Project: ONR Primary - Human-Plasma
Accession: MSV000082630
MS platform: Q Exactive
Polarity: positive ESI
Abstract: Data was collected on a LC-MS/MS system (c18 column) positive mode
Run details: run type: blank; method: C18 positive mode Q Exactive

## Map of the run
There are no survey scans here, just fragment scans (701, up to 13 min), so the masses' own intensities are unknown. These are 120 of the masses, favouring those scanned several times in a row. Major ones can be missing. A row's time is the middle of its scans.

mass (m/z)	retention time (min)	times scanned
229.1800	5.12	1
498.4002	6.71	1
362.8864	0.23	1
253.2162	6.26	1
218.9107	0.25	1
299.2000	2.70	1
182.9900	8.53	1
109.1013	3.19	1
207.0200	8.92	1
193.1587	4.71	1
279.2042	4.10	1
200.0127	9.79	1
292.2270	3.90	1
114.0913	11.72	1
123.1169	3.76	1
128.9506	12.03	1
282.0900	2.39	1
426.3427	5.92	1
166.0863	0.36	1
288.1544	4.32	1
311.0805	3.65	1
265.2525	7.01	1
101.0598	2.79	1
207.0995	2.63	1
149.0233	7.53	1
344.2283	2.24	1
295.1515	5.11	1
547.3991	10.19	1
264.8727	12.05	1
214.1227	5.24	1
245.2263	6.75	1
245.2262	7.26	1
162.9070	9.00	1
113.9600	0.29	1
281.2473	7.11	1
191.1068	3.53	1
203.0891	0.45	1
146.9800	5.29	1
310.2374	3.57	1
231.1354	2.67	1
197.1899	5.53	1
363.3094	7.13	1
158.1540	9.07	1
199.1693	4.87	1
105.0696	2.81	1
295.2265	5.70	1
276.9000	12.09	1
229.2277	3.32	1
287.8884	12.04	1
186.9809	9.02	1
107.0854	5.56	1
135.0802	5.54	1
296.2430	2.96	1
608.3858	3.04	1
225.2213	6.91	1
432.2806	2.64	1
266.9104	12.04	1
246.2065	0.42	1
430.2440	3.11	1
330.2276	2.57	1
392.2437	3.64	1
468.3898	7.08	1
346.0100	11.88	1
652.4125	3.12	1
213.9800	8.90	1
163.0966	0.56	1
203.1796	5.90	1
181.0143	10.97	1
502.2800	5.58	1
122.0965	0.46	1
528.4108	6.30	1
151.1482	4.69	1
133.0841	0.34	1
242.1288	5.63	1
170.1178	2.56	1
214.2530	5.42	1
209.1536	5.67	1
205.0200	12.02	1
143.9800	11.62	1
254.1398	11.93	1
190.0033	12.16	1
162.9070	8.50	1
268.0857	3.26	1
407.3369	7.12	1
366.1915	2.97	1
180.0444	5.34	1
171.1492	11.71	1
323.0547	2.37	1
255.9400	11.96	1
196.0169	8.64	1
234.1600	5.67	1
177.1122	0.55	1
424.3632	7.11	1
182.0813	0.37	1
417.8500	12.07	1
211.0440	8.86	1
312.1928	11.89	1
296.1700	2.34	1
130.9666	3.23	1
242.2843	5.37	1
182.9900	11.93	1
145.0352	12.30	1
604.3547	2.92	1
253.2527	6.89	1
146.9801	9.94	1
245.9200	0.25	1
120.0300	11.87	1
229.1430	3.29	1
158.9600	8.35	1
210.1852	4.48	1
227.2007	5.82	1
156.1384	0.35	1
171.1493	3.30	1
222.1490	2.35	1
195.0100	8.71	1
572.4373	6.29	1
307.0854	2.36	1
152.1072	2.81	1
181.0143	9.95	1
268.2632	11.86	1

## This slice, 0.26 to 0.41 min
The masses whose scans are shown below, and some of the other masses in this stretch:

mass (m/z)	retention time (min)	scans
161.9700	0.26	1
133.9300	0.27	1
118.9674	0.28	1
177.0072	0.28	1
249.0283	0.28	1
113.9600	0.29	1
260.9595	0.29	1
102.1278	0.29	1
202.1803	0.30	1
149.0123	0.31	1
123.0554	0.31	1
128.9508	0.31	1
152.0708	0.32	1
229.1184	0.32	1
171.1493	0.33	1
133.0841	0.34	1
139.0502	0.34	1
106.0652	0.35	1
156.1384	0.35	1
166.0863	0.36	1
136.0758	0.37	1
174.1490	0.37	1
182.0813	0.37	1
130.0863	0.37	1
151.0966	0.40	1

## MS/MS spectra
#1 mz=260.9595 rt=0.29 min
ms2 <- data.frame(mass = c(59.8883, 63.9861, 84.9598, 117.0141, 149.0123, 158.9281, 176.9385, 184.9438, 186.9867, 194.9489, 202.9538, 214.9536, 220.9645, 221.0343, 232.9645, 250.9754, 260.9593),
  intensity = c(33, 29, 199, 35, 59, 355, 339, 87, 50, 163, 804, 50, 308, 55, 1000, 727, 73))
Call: Likely inorganic or metal-containing ion.

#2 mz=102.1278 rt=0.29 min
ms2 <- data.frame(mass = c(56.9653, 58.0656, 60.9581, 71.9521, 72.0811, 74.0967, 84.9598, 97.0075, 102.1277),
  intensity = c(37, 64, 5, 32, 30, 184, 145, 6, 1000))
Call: Likely Triethylamine, CCN(CC)CC (C6H15N, [M+H]+). Likely class: Organonitrogen compounds.
Peak formulas, by exact mass: m/z 102.1277 C6H16N+ (precursor) | m/z 74.0967 C4H12N+ (loss of C2H4) | m/z 72.0811 C4H10N+ (loss of C2H6) | m/z 58.0656 C3H8N+ (loss of C3H8)
Candidates for C6H15N [M+H]+, with the chance of each: 0.78 Triethylamine, CCN(CC)CC | 0.22 other

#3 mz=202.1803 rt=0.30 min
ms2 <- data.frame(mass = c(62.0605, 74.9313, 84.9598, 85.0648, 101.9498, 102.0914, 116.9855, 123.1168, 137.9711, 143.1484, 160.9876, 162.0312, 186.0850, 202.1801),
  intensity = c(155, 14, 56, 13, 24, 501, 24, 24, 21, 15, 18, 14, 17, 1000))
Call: Likely 4-Hydroxy-1-(2-hydroxyethyl)-2,2,6,6-tetramethylpiperidine, CC1(C)CC(O)CC(C)(C)N1CCO (C11H23NO2, [M+H]+). Likely class: Piperidines.
Peak formulas, by exact mass: m/z 202.1801 C11H24NO2+ (precursor) | m/z 123.1168 C9H15+ | m/z 102.0914 C5H12NO+ | m/z 62.0605 C2H8NO+
Candidates for C11H23NO2 [M+H]+, with the chance of each: 0.76 4-Hydroxy-1-(2-hydroxyethyl)-2,2,6,6-tetramethylpiperidine, CC1(C)CC(O)CC(C)(C)N1CCO | 0.04 1-(2-hydroxyethyl)-2,2,5,6-tetramethylpiperidin-4-ol, CC1C(O)CC(C)(C)N(CCO)C1C | 0.04 1-(2-hydroxyethyl)-2,2,5,5-tetramethylpiperidin-4-ol, CC1(C)CN(CCO)C(C)(C)CC1O | 0.16 other

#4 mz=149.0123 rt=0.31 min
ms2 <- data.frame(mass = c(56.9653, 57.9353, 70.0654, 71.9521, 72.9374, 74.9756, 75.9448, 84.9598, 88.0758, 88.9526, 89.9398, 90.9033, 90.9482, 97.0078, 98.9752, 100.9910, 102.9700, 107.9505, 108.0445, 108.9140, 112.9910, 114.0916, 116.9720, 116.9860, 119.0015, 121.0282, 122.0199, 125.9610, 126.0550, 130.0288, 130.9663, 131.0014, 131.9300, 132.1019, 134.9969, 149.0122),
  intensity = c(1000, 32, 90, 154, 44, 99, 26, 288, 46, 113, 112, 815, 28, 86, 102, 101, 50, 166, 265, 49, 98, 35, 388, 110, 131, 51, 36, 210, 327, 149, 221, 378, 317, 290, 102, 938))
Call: Likely inorganic or metal-containing ion.

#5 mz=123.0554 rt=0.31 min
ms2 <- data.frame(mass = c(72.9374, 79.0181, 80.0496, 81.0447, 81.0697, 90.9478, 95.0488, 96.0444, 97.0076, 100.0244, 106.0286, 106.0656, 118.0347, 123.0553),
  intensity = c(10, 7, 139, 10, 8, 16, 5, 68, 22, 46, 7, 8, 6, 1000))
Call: Likely Nicotinamide, NC(=O)c1cccnc1 (C6H6N2O, [M+H]+). Likely class: Pyridines and derivatives.
Peak formulas, by exact mass: m/z 123.0553 C6H7N2O+ (precursor) | m/z 106.0286 C6H4NO+ (loss of NH3) | m/z 96.0444 C5H6NO+ (loss of HCN) | m/z 81.0447 C4H5N2+ (loss of C2H2O) | m/z 80.0496 C5H6N+ (loss of HNCO) | m/z 79.0181 C5H3O+ (loss of CH4N2)
Candidates for C6H6N2O [M+H]+, with the chance of each: 0.86 Nicotinamide, NC(=O)c1cccnc1 | 0.05 Isonicotinamide, NC(=O)c1ccncc1 | 0.09 other

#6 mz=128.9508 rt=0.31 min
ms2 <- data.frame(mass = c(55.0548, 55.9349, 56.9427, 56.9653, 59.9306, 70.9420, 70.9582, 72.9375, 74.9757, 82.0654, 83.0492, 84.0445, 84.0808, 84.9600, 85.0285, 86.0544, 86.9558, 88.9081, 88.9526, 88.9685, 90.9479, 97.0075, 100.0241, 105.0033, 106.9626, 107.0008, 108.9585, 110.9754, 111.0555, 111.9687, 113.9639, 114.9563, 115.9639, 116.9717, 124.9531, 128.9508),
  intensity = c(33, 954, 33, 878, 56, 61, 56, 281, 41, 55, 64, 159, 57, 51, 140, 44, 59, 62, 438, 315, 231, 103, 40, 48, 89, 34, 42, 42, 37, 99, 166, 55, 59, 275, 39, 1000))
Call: Likely inorganic or metal-containing ion.

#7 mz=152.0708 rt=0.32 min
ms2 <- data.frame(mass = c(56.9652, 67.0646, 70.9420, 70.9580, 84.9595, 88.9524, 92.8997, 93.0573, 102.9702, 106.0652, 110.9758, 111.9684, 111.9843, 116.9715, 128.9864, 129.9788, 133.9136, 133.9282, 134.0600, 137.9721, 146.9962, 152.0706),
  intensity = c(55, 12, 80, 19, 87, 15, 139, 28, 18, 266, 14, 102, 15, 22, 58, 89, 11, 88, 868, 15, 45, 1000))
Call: Ion formula C8H10NO2+; adduct and structure open.
Peak formulas, by exact mass: m/z 152.0706 C8H10NO2+ (precursor) | m/z 134.0600 C8H8NO+ (loss of H2O) | m/z 106.0652 C7H8N+ (loss of CH2O2)
Candidates for C8H9NO2 [M+H]+, with the chance of each: 0.06 N-Methylanthranilic Acid, CNc1ccccc1C(=O)O | 0.05 1-(5-amino-2-hydroxyphenyl)ethanone, CC(=O)c1cc(N)ccc1O | 0.04 Acetaminophen, CC(=O)Nc1ccc(O)cc1 | 0.85 other

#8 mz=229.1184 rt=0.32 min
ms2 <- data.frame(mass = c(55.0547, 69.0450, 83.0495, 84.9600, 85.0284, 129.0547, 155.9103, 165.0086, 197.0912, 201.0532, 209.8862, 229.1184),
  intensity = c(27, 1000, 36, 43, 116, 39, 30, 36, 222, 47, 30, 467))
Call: Best ion formula, uncertain: C10H17N2O4+. Likely class: Organooxygen compounds.
Peak formulas, by exact mass: m/z 229.1184 C10H17N2O4+ (precursor) | m/z 197.0912 C9H13N2O3+ (loss of CH4O) | m/z 85.0284 C4H5O2+ | m/z 69.0450 C3H5N2+

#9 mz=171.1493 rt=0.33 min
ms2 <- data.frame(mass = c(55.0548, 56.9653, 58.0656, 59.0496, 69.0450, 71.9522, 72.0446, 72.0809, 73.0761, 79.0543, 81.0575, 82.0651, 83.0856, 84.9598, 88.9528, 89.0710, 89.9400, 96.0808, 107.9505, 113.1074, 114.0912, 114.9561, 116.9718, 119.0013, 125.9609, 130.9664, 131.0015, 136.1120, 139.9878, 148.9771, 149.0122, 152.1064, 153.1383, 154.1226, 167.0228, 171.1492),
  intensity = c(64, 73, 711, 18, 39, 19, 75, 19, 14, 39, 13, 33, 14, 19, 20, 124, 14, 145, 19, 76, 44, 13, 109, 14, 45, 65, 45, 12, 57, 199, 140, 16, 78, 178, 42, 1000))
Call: Likely formula C9H18N2O ([M+H]+, ion C9H19N2O+).
Peak formulas, by exact mass: m/z 171.1492 C9H19N2O+ (precursor) | m/z 154.1226 C9H16NO+ (loss of NH3) | m/z 153.1383 C9H17N2+ (loss of H2O) | m/z 114.0912 C6H12NO+ (loss of C3H7N) | m/z 113.1074 C6H13N2+ (loss of C3H6O) | m/z 96.0808 C6H10N+ (loss of C3H9NO) | m/z 89.0710 C3H9N2O+ (loss of C6H10) | m/z 82.0651 C5H8N+ (loss of C4H11NO) | m/z 79.0543 C6H7+ | m/z 72.0446 C3H6NO+ (loss of C6H13N) | m/z 69.0450 C3H5N2+ | m/z 58.0656 C3H8N+ | m/z 55.0548 C4H7+
Candidates for C9H18N2O [M+H]+, with the chance of each: 0.38 CC1(C)CC(=NO)CC(C)(C)N1 | 0.62 other

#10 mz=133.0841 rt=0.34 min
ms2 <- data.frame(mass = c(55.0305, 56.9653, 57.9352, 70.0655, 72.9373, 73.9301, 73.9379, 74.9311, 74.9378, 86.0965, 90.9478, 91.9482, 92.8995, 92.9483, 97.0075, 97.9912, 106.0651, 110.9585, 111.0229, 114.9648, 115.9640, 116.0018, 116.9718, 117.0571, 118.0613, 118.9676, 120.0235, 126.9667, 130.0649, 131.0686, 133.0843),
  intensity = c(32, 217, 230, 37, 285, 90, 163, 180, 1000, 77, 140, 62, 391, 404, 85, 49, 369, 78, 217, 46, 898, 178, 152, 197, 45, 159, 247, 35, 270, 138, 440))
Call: Unknown.

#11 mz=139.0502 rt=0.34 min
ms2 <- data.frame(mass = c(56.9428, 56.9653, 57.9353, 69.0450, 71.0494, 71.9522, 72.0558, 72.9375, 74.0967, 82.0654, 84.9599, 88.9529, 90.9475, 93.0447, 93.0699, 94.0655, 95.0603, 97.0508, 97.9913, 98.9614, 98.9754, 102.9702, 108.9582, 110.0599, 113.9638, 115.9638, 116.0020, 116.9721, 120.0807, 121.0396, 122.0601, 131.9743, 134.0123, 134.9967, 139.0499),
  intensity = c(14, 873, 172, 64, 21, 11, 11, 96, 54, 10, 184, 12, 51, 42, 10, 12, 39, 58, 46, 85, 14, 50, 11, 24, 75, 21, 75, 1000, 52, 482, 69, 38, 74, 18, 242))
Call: Ion formula C6H7N2O2+; adduct and structure open. Much of the strong signal is not assigned to this ion.

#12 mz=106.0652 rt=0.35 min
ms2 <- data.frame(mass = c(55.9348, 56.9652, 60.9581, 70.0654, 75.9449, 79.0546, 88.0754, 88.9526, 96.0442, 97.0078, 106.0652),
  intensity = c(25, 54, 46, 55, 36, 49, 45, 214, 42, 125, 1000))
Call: Best ion formula, uncertain: C7H8N+. This scan alone may not settle the call.

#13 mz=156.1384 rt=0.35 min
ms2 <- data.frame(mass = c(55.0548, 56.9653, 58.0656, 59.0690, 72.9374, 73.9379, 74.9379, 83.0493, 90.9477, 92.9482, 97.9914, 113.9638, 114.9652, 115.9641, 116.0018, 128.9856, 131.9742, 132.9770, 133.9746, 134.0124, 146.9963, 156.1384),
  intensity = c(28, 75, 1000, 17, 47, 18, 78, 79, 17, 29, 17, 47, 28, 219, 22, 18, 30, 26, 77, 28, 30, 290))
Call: Likely Triacetonamine, CC1(C)CC(=O)CC(C)(C)N1 (C9H17NO, [M+H]+). Likely class: Piperidines.
Peak formulas, by exact mass: m/z 156.1384 C9H18NO+ (precursor) | m/z 83.0493 C5H7O+ (loss of C4H11N) | m/z 58.0656 C3H8N+ (loss of C6H10O)
Candidates for C9H17NO [M+H]+, with the chance of each: 0.84 Triacetonamine, CC1(C)CC(=O)CC(C)(C)N1 | 0.16 other

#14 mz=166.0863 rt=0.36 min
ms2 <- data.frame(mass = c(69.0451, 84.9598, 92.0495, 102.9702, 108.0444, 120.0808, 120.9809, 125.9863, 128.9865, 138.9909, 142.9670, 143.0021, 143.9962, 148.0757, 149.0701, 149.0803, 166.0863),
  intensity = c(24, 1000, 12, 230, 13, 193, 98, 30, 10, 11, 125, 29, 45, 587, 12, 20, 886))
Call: Best ion formula, uncertain: C9H12NO2+.

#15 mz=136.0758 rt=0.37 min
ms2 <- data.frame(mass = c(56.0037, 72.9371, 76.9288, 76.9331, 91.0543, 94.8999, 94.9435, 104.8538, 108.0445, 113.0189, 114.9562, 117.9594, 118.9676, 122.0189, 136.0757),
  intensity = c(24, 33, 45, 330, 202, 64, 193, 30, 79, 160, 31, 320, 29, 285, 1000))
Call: Best ion formula, uncertain: C8H10NO+.

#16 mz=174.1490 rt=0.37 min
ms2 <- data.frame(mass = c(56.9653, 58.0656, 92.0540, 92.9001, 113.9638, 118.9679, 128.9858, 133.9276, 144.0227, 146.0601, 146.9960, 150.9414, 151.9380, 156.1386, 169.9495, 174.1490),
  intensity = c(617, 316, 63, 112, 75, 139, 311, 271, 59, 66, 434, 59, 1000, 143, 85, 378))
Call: Best ion formula, uncertain: C9H20NO2+. Much of the strong signal is not assigned to this ion.

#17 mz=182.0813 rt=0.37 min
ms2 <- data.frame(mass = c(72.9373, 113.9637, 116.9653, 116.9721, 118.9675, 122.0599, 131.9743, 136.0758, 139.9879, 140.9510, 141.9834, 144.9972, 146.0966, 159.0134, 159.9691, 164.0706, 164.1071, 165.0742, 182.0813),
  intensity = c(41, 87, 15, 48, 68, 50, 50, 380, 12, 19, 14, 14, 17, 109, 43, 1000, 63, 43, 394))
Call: Likely formula C9H11NO3 ([M+H]+, ion C9H12NO3+).
Peak formulas, by exact mass: m/z 182.0813 C9H12NO3+ (precursor) | m/z 164.0706 C9H10NO2+ (loss of H2O) | m/z 136.0758 C8H10NO+ (loss of CH2O2) | m/z 122.0599 C7H8NO+ (loss of C2H4O2)
Candidates for C9H11NO3 [M+H]+, with the chance of each: 0.13 Tyrosine, NC(Cc1ccc(O)cc1)C(=O)O | 0.87 other

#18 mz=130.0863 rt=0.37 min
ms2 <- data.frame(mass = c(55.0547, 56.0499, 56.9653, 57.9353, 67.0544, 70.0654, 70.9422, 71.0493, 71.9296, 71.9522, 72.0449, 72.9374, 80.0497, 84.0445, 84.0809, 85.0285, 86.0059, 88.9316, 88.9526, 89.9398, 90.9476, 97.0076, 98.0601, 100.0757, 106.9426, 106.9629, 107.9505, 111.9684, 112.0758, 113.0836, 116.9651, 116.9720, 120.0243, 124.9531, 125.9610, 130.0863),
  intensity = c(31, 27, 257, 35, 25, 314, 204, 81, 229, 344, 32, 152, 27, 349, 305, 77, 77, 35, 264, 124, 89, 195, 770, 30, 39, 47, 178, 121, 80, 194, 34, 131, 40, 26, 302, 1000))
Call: Ion formula C6H12NO2+; adduct and structure open.

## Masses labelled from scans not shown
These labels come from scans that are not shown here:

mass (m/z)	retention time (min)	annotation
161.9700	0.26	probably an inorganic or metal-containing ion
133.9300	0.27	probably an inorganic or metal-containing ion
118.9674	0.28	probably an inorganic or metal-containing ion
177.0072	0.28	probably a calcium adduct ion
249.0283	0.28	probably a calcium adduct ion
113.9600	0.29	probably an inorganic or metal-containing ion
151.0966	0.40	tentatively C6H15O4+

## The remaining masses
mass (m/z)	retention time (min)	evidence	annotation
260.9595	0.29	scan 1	probably an inorganic or metal-containing ion
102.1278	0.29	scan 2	likely Triethylamine, C6H15N [M+H]+, usually a lab contaminant
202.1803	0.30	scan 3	likely 4-Hydroxy-1-(2-hydroxyethyl)-2,2,6,6-tetramethylpiperidine, C11H23NO2 [M+H]+, usually a lab contaminant
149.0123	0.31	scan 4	probably an inorganic or metal-containing ion
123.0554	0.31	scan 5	likely Nicotinamide, C6H6N2O [M+H]+
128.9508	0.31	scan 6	probably an inorganic or metal-containing ion
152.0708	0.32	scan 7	C8H10NO2+
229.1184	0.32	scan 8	tentatively C10H17N2O4+
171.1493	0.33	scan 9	probably C9H18N2O [M+H]+
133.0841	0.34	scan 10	unknown
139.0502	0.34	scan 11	probably C6H7N2O2+ (the spectrum may be mixed)
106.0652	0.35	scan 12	tentatively C7H8N+
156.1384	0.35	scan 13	likely Triacetonamine, C9H17NO [M+H]+, usually a lab contaminant
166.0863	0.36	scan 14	tentatively C9H12NO2+
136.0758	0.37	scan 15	tentatively C8H10NO+
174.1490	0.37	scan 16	tentatively C9H20NO2+ (the spectrum may be mixed)
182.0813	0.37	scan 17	probably C9H11NO3 [M+H]+
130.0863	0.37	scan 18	probably C6H12NO2+